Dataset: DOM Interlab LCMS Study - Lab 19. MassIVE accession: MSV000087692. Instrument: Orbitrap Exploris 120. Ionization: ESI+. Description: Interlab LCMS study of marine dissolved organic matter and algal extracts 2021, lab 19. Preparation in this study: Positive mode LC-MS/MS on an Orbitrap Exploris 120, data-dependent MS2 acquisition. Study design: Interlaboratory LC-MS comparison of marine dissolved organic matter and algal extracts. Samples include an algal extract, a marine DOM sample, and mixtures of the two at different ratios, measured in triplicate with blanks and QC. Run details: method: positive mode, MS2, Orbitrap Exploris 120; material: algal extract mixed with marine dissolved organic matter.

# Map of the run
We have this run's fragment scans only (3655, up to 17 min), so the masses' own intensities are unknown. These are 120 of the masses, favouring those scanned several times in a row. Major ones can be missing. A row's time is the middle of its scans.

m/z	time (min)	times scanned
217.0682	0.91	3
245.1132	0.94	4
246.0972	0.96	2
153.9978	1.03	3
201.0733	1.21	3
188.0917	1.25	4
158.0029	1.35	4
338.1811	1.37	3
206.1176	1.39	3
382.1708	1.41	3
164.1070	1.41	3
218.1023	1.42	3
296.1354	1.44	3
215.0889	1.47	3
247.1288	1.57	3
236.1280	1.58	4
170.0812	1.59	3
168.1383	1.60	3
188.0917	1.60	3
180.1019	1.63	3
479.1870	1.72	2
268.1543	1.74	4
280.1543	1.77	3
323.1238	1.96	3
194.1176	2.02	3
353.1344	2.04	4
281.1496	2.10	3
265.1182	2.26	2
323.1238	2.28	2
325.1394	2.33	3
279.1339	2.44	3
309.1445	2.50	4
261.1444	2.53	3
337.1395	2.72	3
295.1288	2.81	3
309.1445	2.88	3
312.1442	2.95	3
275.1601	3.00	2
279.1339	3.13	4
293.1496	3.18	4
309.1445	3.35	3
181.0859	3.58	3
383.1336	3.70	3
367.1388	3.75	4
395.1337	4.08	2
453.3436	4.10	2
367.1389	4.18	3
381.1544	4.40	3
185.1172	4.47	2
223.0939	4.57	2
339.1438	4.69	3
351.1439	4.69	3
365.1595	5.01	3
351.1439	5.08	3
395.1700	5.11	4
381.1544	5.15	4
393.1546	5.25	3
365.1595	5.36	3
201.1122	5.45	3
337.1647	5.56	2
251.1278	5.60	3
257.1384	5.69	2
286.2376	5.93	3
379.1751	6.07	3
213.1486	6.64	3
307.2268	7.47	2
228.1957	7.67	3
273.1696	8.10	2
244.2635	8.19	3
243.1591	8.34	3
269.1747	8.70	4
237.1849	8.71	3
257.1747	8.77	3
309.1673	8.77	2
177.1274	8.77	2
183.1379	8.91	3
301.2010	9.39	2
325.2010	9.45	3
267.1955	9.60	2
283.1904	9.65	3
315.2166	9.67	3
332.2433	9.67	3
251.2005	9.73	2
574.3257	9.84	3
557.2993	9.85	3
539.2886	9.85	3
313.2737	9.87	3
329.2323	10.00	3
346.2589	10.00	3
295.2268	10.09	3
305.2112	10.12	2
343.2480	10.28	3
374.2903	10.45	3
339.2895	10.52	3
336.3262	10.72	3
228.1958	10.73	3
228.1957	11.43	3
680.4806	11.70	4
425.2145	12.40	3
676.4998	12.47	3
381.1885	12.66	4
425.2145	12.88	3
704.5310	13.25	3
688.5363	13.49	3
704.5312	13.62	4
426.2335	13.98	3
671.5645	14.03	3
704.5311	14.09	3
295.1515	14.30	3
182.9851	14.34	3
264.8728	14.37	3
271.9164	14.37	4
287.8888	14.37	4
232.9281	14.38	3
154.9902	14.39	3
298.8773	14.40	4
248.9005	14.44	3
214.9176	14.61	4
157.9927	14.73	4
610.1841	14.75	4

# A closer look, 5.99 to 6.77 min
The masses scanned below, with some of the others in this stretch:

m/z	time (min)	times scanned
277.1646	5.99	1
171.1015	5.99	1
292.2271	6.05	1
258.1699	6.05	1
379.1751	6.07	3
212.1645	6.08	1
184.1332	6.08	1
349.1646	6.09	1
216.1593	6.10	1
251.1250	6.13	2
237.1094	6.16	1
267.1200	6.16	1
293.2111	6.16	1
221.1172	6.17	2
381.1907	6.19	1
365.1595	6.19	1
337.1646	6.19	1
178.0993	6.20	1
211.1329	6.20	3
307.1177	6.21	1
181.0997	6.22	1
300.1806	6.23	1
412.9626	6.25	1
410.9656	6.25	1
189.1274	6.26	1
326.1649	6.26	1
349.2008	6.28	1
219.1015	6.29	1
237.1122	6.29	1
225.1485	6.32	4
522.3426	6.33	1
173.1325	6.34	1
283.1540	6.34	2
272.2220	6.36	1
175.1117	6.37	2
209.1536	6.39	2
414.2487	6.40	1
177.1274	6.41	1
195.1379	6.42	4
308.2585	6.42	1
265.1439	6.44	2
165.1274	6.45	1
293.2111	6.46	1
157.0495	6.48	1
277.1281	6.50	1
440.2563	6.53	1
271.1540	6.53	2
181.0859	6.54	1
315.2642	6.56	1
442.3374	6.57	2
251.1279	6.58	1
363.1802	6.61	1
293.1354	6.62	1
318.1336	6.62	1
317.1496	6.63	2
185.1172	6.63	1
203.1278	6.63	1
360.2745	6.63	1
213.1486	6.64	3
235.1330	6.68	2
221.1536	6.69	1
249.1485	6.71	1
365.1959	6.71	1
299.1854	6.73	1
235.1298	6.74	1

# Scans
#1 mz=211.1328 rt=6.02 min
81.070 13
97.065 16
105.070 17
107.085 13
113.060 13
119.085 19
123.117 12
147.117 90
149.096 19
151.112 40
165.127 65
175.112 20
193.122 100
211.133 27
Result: Composition C12H19O3+; not identified further. Confidence 1.00.
Peaks:
- 211.133 = C12H19O3+ precursor
- 193.122 = C12H17O2+ loss of H2O
- 175.112 = C12H15O+ loss of 2 H2O
- 165.127 = C11H17O+ loss of CH2O2
- 151.112 = C10H15O+ loss of C2H4O2
- 149.096 = C10H13O+ loss of C2H6O2
- 147.117 = C11H15+ loss of CH2O2 + H2O
- 123.117 = C9H15+ loss of C3H4O3
- 119.085 = C9H11+ loss of C3H8O3
- 113.060 = C6H9O2+ loss of C6H10O
- 107.085 = C8H11+
- 105.070 = C8H9+
- 97.065 = C6H9O+
- 81.070 = C6H9+

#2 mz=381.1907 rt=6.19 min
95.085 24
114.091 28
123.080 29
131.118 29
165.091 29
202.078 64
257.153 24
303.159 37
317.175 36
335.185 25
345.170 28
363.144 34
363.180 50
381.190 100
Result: Ion C20H29O7+, likely [M+H]+ of C20H28O7; structure open. Confidence 0.85.
Possible structures for C20H28O7 [M+H]+ (probability):
- CC1COC2CC34C5CC(C(C)(C)C)C36C(O)COC6OC4(C(=O)O5)C12O (0.07)
- CC(C)C1=CC(=O)C2(C)CC3(O)OC4(C(=O)C13C)C(O)C(C)(O)CCC24O (in silico) (0.04)
- something else (0.89)
Peaks:
- 381.190 = C20H29O7+ precursor
- 363.180 = C20H27O6+ loss of H2O
- 345.170 = C20H25O5+ loss of 2 H2O
- 335.185 = C19H27O5+ loss of CH2O2
- 317.175 = C19H25O4+ loss of CH2O2 + H2O
- 303.159 = C18H23O4+ loss of C2H6O3
- 257.153 = C17H21O2+
- 165.091 = C10H13O2+
- 95.085 = C7H11+

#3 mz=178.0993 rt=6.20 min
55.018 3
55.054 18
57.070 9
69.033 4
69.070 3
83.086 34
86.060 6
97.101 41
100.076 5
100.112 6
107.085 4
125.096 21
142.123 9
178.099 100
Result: Tentatively 8-chlorooctanamide, NC(=O)CCCCCCCCl (C8H16ClNO, [M+H]+). Confidence 0.62.
Possible structures for C8H16ClNO [M+H]+ (probability):
- 8-chlorooctanamide, NC(=O)CCCCCCCCl (0.62)
- something else (0.38)
Peaks:
- 178.099 = C8H17ClNO+ precursor
- 142.123 = C8H16NO+ loss of HCl
- 100.112 = C6H14N+ loss of C2H3ClO
- 100.076 = C5H10NO+ loss of C3H7Cl
- 97.101 = C7H13+ loss of CH4ClNO
- 86.060 = C4H8NO+ loss of C4H9Cl
- 83.086 = C6H11+ loss of C2H6ClNO
- 69.070 = C5H9+
- 69.033 = C4H5O+
- 57.070 = C4H9+
- 55.054 = C4H7+
- 55.018 = C3H3O+

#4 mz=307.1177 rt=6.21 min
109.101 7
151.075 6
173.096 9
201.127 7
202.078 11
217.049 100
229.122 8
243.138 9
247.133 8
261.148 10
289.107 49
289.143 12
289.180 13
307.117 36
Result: Tentative composition C16H19O6+. This spectrum alone may not be enough to confirm it. Confidence 0.74.
Peaks:
- 307.117 = C16H19O6+ precursor
- 289.107 = C16H17O5+ loss of H2O
- 229.122 = C15H17O2+ loss of CH2O4
- 217.049 = C12H9O4+ loss of C4H10O2
- 201.127 = C14H17O+
- 173.096 = C12H13O+
- 151.075 = C9H11O2+
- 109.101 = C8H13+

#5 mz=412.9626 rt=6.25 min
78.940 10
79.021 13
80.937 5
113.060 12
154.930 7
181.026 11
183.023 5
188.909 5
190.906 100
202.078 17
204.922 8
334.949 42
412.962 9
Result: Likely inorganic or metal-containing ion. Confidence 0.80.

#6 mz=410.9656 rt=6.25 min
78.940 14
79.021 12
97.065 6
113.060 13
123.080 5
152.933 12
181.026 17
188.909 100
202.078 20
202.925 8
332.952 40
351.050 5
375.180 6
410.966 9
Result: Likely inorganic or metal-containing ion. Confidence 0.80.

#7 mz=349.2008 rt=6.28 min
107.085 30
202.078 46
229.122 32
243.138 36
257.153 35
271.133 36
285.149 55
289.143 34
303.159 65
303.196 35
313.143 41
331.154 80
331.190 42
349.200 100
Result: Ion C20H29O5+, likely [M+H]+ of C20H28O5; structure open. Confidence 0.87.
Peaks:
- 349.200 = C20H29O5+ precursor
- 331.190 = C20H27O4+ loss of H2O
- 303.196 = C19H27O3+ loss of CH2O2
- 303.159 = C18H23O4+ loss of C2H6O
- 289.143 = C17H21O4+ loss of C3H8O
- 285.149 = C18H21O3+
- 271.133 = C17H19O3+
- 257.153 = C17H21O2+ loss of C3H8O3
- 243.138 = C16H19O2+
- 229.122 = C15H17O2+
- 107.085 = C8H11+

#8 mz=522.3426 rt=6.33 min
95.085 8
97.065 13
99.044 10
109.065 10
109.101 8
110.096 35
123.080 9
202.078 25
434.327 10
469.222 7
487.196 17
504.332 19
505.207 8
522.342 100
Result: Tentative composition C29H48NO7+. This spectrum alone may not be enough to confirm it. Confidence 0.80.
Peaks:
- 522.342 = C29H48NO7+ precursor
- 504.332 = C29H46NO6+ loss of H2O
- 434.327 = C26H44NO4+ loss of C3H4O3
- 110.096 = C7H12N+
- 109.101 = C8H13+
- 109.065 = C7H9O+
- 99.044 = C5H7O2+
- 97.065 = C6H9O+
- 95.085 = C7H11+

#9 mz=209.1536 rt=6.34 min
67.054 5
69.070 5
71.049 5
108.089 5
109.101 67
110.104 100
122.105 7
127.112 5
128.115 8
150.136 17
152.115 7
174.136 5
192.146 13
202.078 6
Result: Tentative composition C13H21O2+. Much of the strong signal is not assigned to this ion.

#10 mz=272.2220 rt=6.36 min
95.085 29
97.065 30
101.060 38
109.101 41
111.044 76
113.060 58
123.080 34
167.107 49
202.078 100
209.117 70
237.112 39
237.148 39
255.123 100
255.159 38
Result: Tentative composition C15H30NO3+.

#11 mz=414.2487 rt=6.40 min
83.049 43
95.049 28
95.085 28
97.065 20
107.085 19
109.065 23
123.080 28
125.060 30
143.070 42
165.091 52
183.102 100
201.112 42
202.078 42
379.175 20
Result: Ion C21H36NO7+, likely [M+H]+ of C21H35NO7; structure open. Confidence 0.89.
Peaks:
- 201.112 = C10H17O4+
- 183.102 = C10H15O3+
- 165.091 = C10H13O2+
- 143.070 = C7H11O3+
- 125.060 = C7H9O2+
- 109.065 = C7H9O+
- 107.085 = C8H11+
- 97.065 = C6H9O+
- 95.085 = C7H11+
- 95.049 = C6H7O+
- 83.049 = C5H7O+

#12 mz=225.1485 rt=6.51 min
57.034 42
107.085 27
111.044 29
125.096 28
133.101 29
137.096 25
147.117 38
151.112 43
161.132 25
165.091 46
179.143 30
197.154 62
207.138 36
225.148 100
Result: Composition C13H21O3+; not identified further. Confidence 1.00.
Possible structures for C13H20O3 [M+H]+ (probability):
- Methyl jasmonate, CCC=CCC1C(=O)CCC1CC(=O)OC (0.19)
- something else (0.81)
Peaks:
- 225.148 = C13H21O3+ precursor
- 207.138 = C13H19O2+ loss of H2O
- 197.154 = C12H21O2+ loss of CO
- 179.143 = C12H19O+ loss of CH2O2
- 165.091 = C10H13O2+ loss of C3H8O
- 161.132 = C12H17+ loss of CH2O2 + H2O
- 151.112 = C10H15O+ loss of C3H6O2
- 147.117 = C11H15+ loss of C2H6O3
- 133.101 = C10H13+ loss of C3H8O3
- 125.096 = C8H13O+
- 111.044 = C6H7O2+
- 107.085 = C8H11+
- 57.034 = C3H5O+

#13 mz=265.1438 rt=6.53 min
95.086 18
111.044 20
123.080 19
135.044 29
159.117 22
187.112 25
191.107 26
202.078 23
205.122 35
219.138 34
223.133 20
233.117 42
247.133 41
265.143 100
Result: Composition C15H21O4+; not identified further. Confidence 1.00.
Peaks:
- 265.143 = C15H21O4+ precursor
- 247.133 = C15H19O3+ loss of H2O
- 233.117 = C14H17O3+ loss of CH4O
- 223.133 = C13H19O3+ loss of C2H2O
- 219.138 = C14H19O2+ loss of CH2O2
- 205.122 = C13H17O2+ loss of C2H4O2
- 191.107 = C12H15O2+ loss of C3H6O2
- 187.112 = C13H15O+ loss of C2H6O3
- 159.117 = C12H15+
- 135.044 = C8H7O2+
- 111.044 = C6H7O2+
- 95.086 = C7H11+

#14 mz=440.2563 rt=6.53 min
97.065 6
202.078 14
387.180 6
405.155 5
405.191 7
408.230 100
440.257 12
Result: Losses from the precursor: CH4O to 408.230. Low-mass fragments fit 97.065 C6H9O+. Tentative formulas, best first: C23H39NO5P+ 0.29.

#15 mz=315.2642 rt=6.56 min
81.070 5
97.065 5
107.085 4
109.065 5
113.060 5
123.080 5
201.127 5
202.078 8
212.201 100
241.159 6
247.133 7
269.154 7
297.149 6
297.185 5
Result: Tentatively 2-[3-(decanoylamino)propyl-dimethylazaniumyl]acetate, CCCCCCCCCC(=O)NCCC[N+](C)(C)CC(=O)[O-] (C17H34N2O3, [M+H]+). A better scan would help confirm this. Confidence 0.67.
Possible structures for C17H34N2O3 [M+H]+ (probability):
- 2-[3-(decanoylamino)propyl-dimethylazaniumyl]acetate, CCCCCCCCCC(=O)NCCC[N+](C)(C)CC(=O)[O-] (0.67)
- something else (0.33)
Peaks:
- 212.201 = C13H26NO+
- 113.060 = C6H9O2+
- 109.065 = C7H9O+
- 107.085 = C8H11+
- 97.065 = C6H9O+
- 81.070 = C6H9+

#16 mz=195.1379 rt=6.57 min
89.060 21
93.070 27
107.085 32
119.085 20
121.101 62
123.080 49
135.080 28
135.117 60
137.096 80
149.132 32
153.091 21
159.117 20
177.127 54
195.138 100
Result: Composition C12H19O2+; not identified further. Confidence 1.00.
Peaks:
- 195.138 = C12H19O2+ precursor
- 177.127 = C12H17O+ loss of H2O
- 159.117 = C12H15+ loss of 2 H2O
- 153.091 = C9H13O2+ loss of C3H6
- 149.132 = C11H17+ loss of CH2O2
- 135.117 = C10H15+ loss of C2H4O2
- 135.080 = C9H11O+ loss of C3H8O
- 119.085 = C9H11+ loss of C3H8O2
- 107.085 = C8H11+ loss of C4H8O2
- 93.070 = C7H9+

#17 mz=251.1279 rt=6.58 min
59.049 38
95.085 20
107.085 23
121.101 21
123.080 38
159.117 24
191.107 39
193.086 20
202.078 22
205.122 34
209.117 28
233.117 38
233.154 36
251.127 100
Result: Composition C14H19O4+; not identified further. Confidence 1.00.
Peaks:
- 251.127 = C14H19O4+ precursor
- 233.117 = C14H17O3+ loss of H2O
- 209.117 = C12H17O3+ loss of C2H2O
- 205.122 = C13H17O2+ loss of CH2O2
- 193.086 = C11H13O3+ loss of C3H6O
- 191.107 = C12H15O2+ loss of C2H4O2
- 159.117 = C12H15+ loss of C2H4O4
- 107.085 = C8H11+
- 95.085 = C7H11+
- 59.049 = C3H7O+

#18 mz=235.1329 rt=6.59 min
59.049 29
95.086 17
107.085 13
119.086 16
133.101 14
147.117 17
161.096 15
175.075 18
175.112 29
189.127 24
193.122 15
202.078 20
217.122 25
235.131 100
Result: Composition C14H19O3+; not identified further. Confidence 1.00.
Peaks:
- 235.131 = C14H19O3+ precursor
- 217.122 = C14H17O2+ loss of H2O
- 193.122 = C12H17O2+ loss of C2H2O
- 189.127 = C13H17O+ loss of CH2O2
- 175.112 = C12H15O+ loss of C2H4O2
- 175.075 = C11H11O2+ loss of C3H8O
- 161.096 = C11H13O+ loss of C3H6O2
- 147.117 = C11H15+ loss of C3H4O3
- 133.101 = C10H13+
- 119.086 = C9H11+
- 107.085 = C8H11+
- 95.086 = C7H11+
- 59.049 = C3H7O+

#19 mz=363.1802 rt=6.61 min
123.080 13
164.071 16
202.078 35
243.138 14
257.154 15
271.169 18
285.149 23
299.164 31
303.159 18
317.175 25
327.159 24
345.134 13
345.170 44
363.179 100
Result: Ion C20H27O6+, likely [M+H]+ of C20H26O6; structure open. Confidence 0.89.
Peaks:
- 363.179 = C20H27O6+ precursor
- 345.170 = C20H25O5+ loss of H2O
- 327.159 = C20H23O4+ loss of 2 H2O
- 317.175 = C19H25O4+ loss of CH2O2
- 303.159 = C18H23O4+ loss of C2H4O2
- 299.164 = C19H23O3+ loss of CH2O2 + H2O
- 285.149 = C18H21O3+ loss of C2H6O3
- 271.169 = C18H23O2+ loss of C2H4O4
- 257.154 = C17H21O2+
- 243.138 = C16H19O2+

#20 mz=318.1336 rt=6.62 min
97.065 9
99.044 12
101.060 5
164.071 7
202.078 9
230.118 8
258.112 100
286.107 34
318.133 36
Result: Ion C17H20NO5+, likely [M+H]+ of C17H19NO5; structure open. Confidence 0.77.
Peaks:
- 318.133 = C17H20NO5+ precursor
- 286.107 = C16H16NO4+ loss of CH4O
- 258.112 = C15H16NO3+ loss of C2H4O2
- 230.118 = C14H16NO2+ loss of C3H4O3
- 164.071 = C9H10NO2+
- 101.060 = C5H9O2+
- 99.044 = C5H7O2+
- 97.065 = C6H9O+

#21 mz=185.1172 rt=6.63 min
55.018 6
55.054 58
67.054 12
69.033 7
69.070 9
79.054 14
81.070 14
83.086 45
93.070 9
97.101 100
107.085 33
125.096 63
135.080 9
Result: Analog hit: Azelaic acid | O=C(O)CCCCCCCC(=O)O | [M+H-H2O]+ | delta +14.0157 | +CH2. That gives C10H17O3+. Probably one more CH2 (methylated form or homolog); the site is not known. The link is tentative.
Peaks:
- 135.080 = C9H11O+
- 125.096 = C8H13O+ loss of C2H4O2
- 107.085 = C8H11+ loss of C2H6O3
- 97.101 = C7H13+ loss of C3H4O3
- 93.070 = C7H9+ loss of C3H8O3
- 83.086 = C6H11+
- 81.070 = C6H9+
- 79.054 = C6H7+
- 69.070 = C5H9+
- 69.033 = C4H5O+
- 67.054 = C5H7+
- 55.054 = C4H7+
- 55.018 = C3H3O+

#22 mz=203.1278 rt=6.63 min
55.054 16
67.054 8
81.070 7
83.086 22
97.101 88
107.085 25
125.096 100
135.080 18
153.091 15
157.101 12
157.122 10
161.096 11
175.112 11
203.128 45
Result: [M+H]+ of C10H18O4; a weak lead is COC(=O)CCCCCCCC(=O)O or something close to it. Confidence 0.51.
Possible structures for C10H18O4 [M+H]+ (probability):
- COC(=O)CCCCCCCC(=O)O (0.38)
- Sebacic acid, O=C(O)CCCCCCCCC(=O)O (0.09)
- something else (0.53)
Peaks:
- 203.128 = C10H19O4+ precursor
- 157.122 = C9H17O2+ loss of CH2O2
- 153.091 = C9H13O2+
- 135.080 = C9H11O+
- 125.096 = C8H13O+ loss of C2H6O3
- 107.085 = C8H11+
- 97.101 = C7H13+
- 83.086 = C6H11+
- 81.070 = C6H9+
- 67.054 = C5H7+
- 55.054 = C4H7+

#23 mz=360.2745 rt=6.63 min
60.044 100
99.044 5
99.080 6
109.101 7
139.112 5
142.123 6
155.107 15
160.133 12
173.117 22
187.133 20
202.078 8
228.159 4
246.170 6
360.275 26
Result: Ion C19H38NO5+, likely [M+H]+ of C19H37NO5; structure open. Confidence 0.84.
Peaks:
- 360.275 = C19H38NO5+ precursor
- 246.170 = C12H24NO4+
- 228.159 = C12H22NO3+
- 187.133 = C10H19O3+
- 173.117 = C9H17O3+
- 160.133 = C8H18NO2+
- 155.107 = C9H15O2+
- 142.123 = C8H16NO+
- 139.112 = C9H15O+
- 109.101 = C8H13+
- 99.080 = C6H11O+
- 99.044 = C5H7O2+
- 60.044 = C2H6NO+

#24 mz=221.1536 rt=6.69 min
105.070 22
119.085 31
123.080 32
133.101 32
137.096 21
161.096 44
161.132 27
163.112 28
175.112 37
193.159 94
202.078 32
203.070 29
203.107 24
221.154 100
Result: Composition C14H21O2+; not identified further. Confidence 1.00.
Peaks:
- 221.154 = C14H21O2+ precursor
- 193.159 = C13H21O+ loss of CO
- 175.112 = C12H15O+ loss of C2H6O
- 163.112 = C11H15O+ loss of C3H6O
- 161.132 = C12H17+ loss of C2H4O2
- 161.096 = C11H13O+ loss of C3H8O
- 133.101 = C10H13+ loss of C4H8O2
- 119.085 = C9H11+
- 105.070 = C8H9+

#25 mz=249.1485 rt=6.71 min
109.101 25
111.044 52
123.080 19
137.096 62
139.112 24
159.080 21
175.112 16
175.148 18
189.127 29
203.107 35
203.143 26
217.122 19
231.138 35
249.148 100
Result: Composition C15H21O3+; not identified further. Confidence 1.00.
Peaks:
- 249.148 = C15H21O3+ precursor
- 231.138 = C15H19O2+ loss of H2O
- 217.122 = C14H17O2+ loss of CH4O
- 203.143 = C14H19O+ loss of CH2O2
- 203.107 = C13H15O2+ loss of C2H6O
- 189.127 = C13H17O+ loss of C2H4O2
- 175.148 = C13H19+ loss of C2H2O3
- 175.112 = C12H15O+ loss of C3H6O2
- 159.080 = C11H11O+ loss of C4H10O2
- 139.112 = C9H15O+
- 111.044 = C6H7O2+
- 109.101 = C8H13+

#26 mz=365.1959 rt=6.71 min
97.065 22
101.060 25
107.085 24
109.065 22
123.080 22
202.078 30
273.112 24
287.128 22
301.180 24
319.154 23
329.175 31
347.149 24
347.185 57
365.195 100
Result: Ion C20H29O6+, likely [M+H]+ of C20H28O6; structure open. Confidence 0.84.
Peaks:
- 365.195 = C20H29O6+ precursor
- 347.185 = C20H27O5+ loss of H2O
- 329.175 = C20H25O4+ loss of 2 H2O
- 319.154 = C18H23O5+ loss of C2H6O
- 301.180 = C19H25O3+ loss of CH2O2 + H2O
- 287.128 = C17H19O4+
- 109.065 = C7H9O+
- 107.085 = C8H11+
- 101.060 = C5H9O2+
- 97.065 = C6H9O+

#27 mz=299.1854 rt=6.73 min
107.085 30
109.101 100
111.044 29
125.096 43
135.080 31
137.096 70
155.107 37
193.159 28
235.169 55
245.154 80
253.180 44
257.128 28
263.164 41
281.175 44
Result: Composition C16H27O5+; not identified further. Confidence 0.99.
Peaks:
- 281.175 = C16H25O4+ loss of H2O
- 263.164 = C16H23O3+ loss of 2 H2O
- 253.180 = C15H25O3+ loss of CH2O2
- 245.154 = C16H21O2+ loss of 3 H2O
- 235.169 = C15H23O2+ loss of CH2O2 + H2O
- 193.159 = C13H21O+
- 155.107 = C9H15O2+
- 135.080 = C9H11O+
- 125.096 = C8H13O+
- 111.044 = C6H7O2+
- 109.101 = C8H13+
- 107.085 = C8H11+

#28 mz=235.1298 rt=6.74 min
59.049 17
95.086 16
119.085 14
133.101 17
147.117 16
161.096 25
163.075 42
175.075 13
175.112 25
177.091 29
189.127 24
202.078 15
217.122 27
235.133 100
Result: Low-mass fragments fit 95.086 C7H11+, 59.049 C3H7O+.

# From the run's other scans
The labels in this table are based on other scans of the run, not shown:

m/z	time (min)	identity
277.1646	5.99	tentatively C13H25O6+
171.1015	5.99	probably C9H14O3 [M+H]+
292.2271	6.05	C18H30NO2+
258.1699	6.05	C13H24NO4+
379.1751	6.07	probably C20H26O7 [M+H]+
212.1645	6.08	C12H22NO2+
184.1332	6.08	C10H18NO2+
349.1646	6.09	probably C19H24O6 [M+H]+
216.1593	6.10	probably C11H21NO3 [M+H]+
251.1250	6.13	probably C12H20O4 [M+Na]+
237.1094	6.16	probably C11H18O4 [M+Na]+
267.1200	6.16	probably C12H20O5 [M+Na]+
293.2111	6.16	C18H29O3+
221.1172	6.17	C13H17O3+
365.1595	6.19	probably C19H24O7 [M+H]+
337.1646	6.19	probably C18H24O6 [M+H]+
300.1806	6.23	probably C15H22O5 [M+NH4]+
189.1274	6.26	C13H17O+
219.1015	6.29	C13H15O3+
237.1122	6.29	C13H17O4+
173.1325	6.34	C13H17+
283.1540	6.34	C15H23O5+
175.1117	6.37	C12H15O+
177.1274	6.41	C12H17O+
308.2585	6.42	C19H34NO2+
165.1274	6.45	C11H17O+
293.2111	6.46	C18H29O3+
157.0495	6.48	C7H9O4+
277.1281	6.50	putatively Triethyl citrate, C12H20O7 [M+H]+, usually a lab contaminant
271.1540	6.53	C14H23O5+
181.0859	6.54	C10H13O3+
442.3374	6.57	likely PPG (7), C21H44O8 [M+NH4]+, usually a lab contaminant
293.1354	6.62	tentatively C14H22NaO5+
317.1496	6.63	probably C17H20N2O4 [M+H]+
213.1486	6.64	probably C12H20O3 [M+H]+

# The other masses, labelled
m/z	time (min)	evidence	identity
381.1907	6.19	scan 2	probably C20H28O7 [M+H]+
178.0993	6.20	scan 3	tentatively 8-chlorooctanamide, C8H16ClNO [M+H]+
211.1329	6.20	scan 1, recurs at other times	C12H19O3+ (perhaps background, or a peak's tail)
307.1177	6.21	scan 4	tentatively C16H19O6+
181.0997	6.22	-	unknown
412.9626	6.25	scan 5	probably an inorganic or metal-containing ion
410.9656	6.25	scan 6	probably an inorganic or metal-containing ion
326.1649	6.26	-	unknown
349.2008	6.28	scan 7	probably C20H28O5 [M+H]+
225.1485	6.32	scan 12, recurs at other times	C13H21O3+ (perhaps background, or a peak's tail)
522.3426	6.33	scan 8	tentatively C29H48NO7+
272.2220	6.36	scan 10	tentatively C15H30NO3+
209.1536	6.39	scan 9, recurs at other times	tentatively C13H21O2+ (the spectrum may be mixed) (perhaps background, or a peak's tail)
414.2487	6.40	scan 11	probably C21H35NO7 [M+H]+
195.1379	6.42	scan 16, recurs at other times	C12H19O2+ (perhaps background, or a peak's tail)
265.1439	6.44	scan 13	C15H21O4+
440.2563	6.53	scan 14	unknown
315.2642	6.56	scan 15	tentatively 2-[3-(decanoylamino)propyl-dimethylazaniumyl]acetate, C17H34N2O3 [M+H]+, usually a lab contaminant
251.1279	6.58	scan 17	C14H19O4+
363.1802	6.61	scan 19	probably C20H26O6 [M+H]+
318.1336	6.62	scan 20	probably C17H19NO5 [M+H]+
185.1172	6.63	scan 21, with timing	probably [M+H-H2O]+ of the molecule that gives 203.1278 (tentatively COC(=O)CCCCCCCC(=O)O or an isomer)
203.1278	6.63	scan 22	tentatively COC(=O)CCCCCCCC(=O)O or an isomer, C10H18O4 [M+H]+
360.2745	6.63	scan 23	probably C19H37NO5 [M+H]+
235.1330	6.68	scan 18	C14H19O3+
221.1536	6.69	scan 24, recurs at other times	C14H21O2+ (perhaps background, or a peak's tail)
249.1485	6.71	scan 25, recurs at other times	C15H21O3+ (perhaps background, or a peak's tail)
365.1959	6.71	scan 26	probably C20H28O6 [M+H]+
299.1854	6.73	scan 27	C16H27O5+
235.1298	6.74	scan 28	unknown

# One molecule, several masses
- At 6.63 min, 2 masses probably come from one molecule, tentatively COC(=O)CCCCCCCC(=O)O or an isomer (C10H18O4): 203.1278 [M+H]+ and 185.1172 [M+H-H2O]+.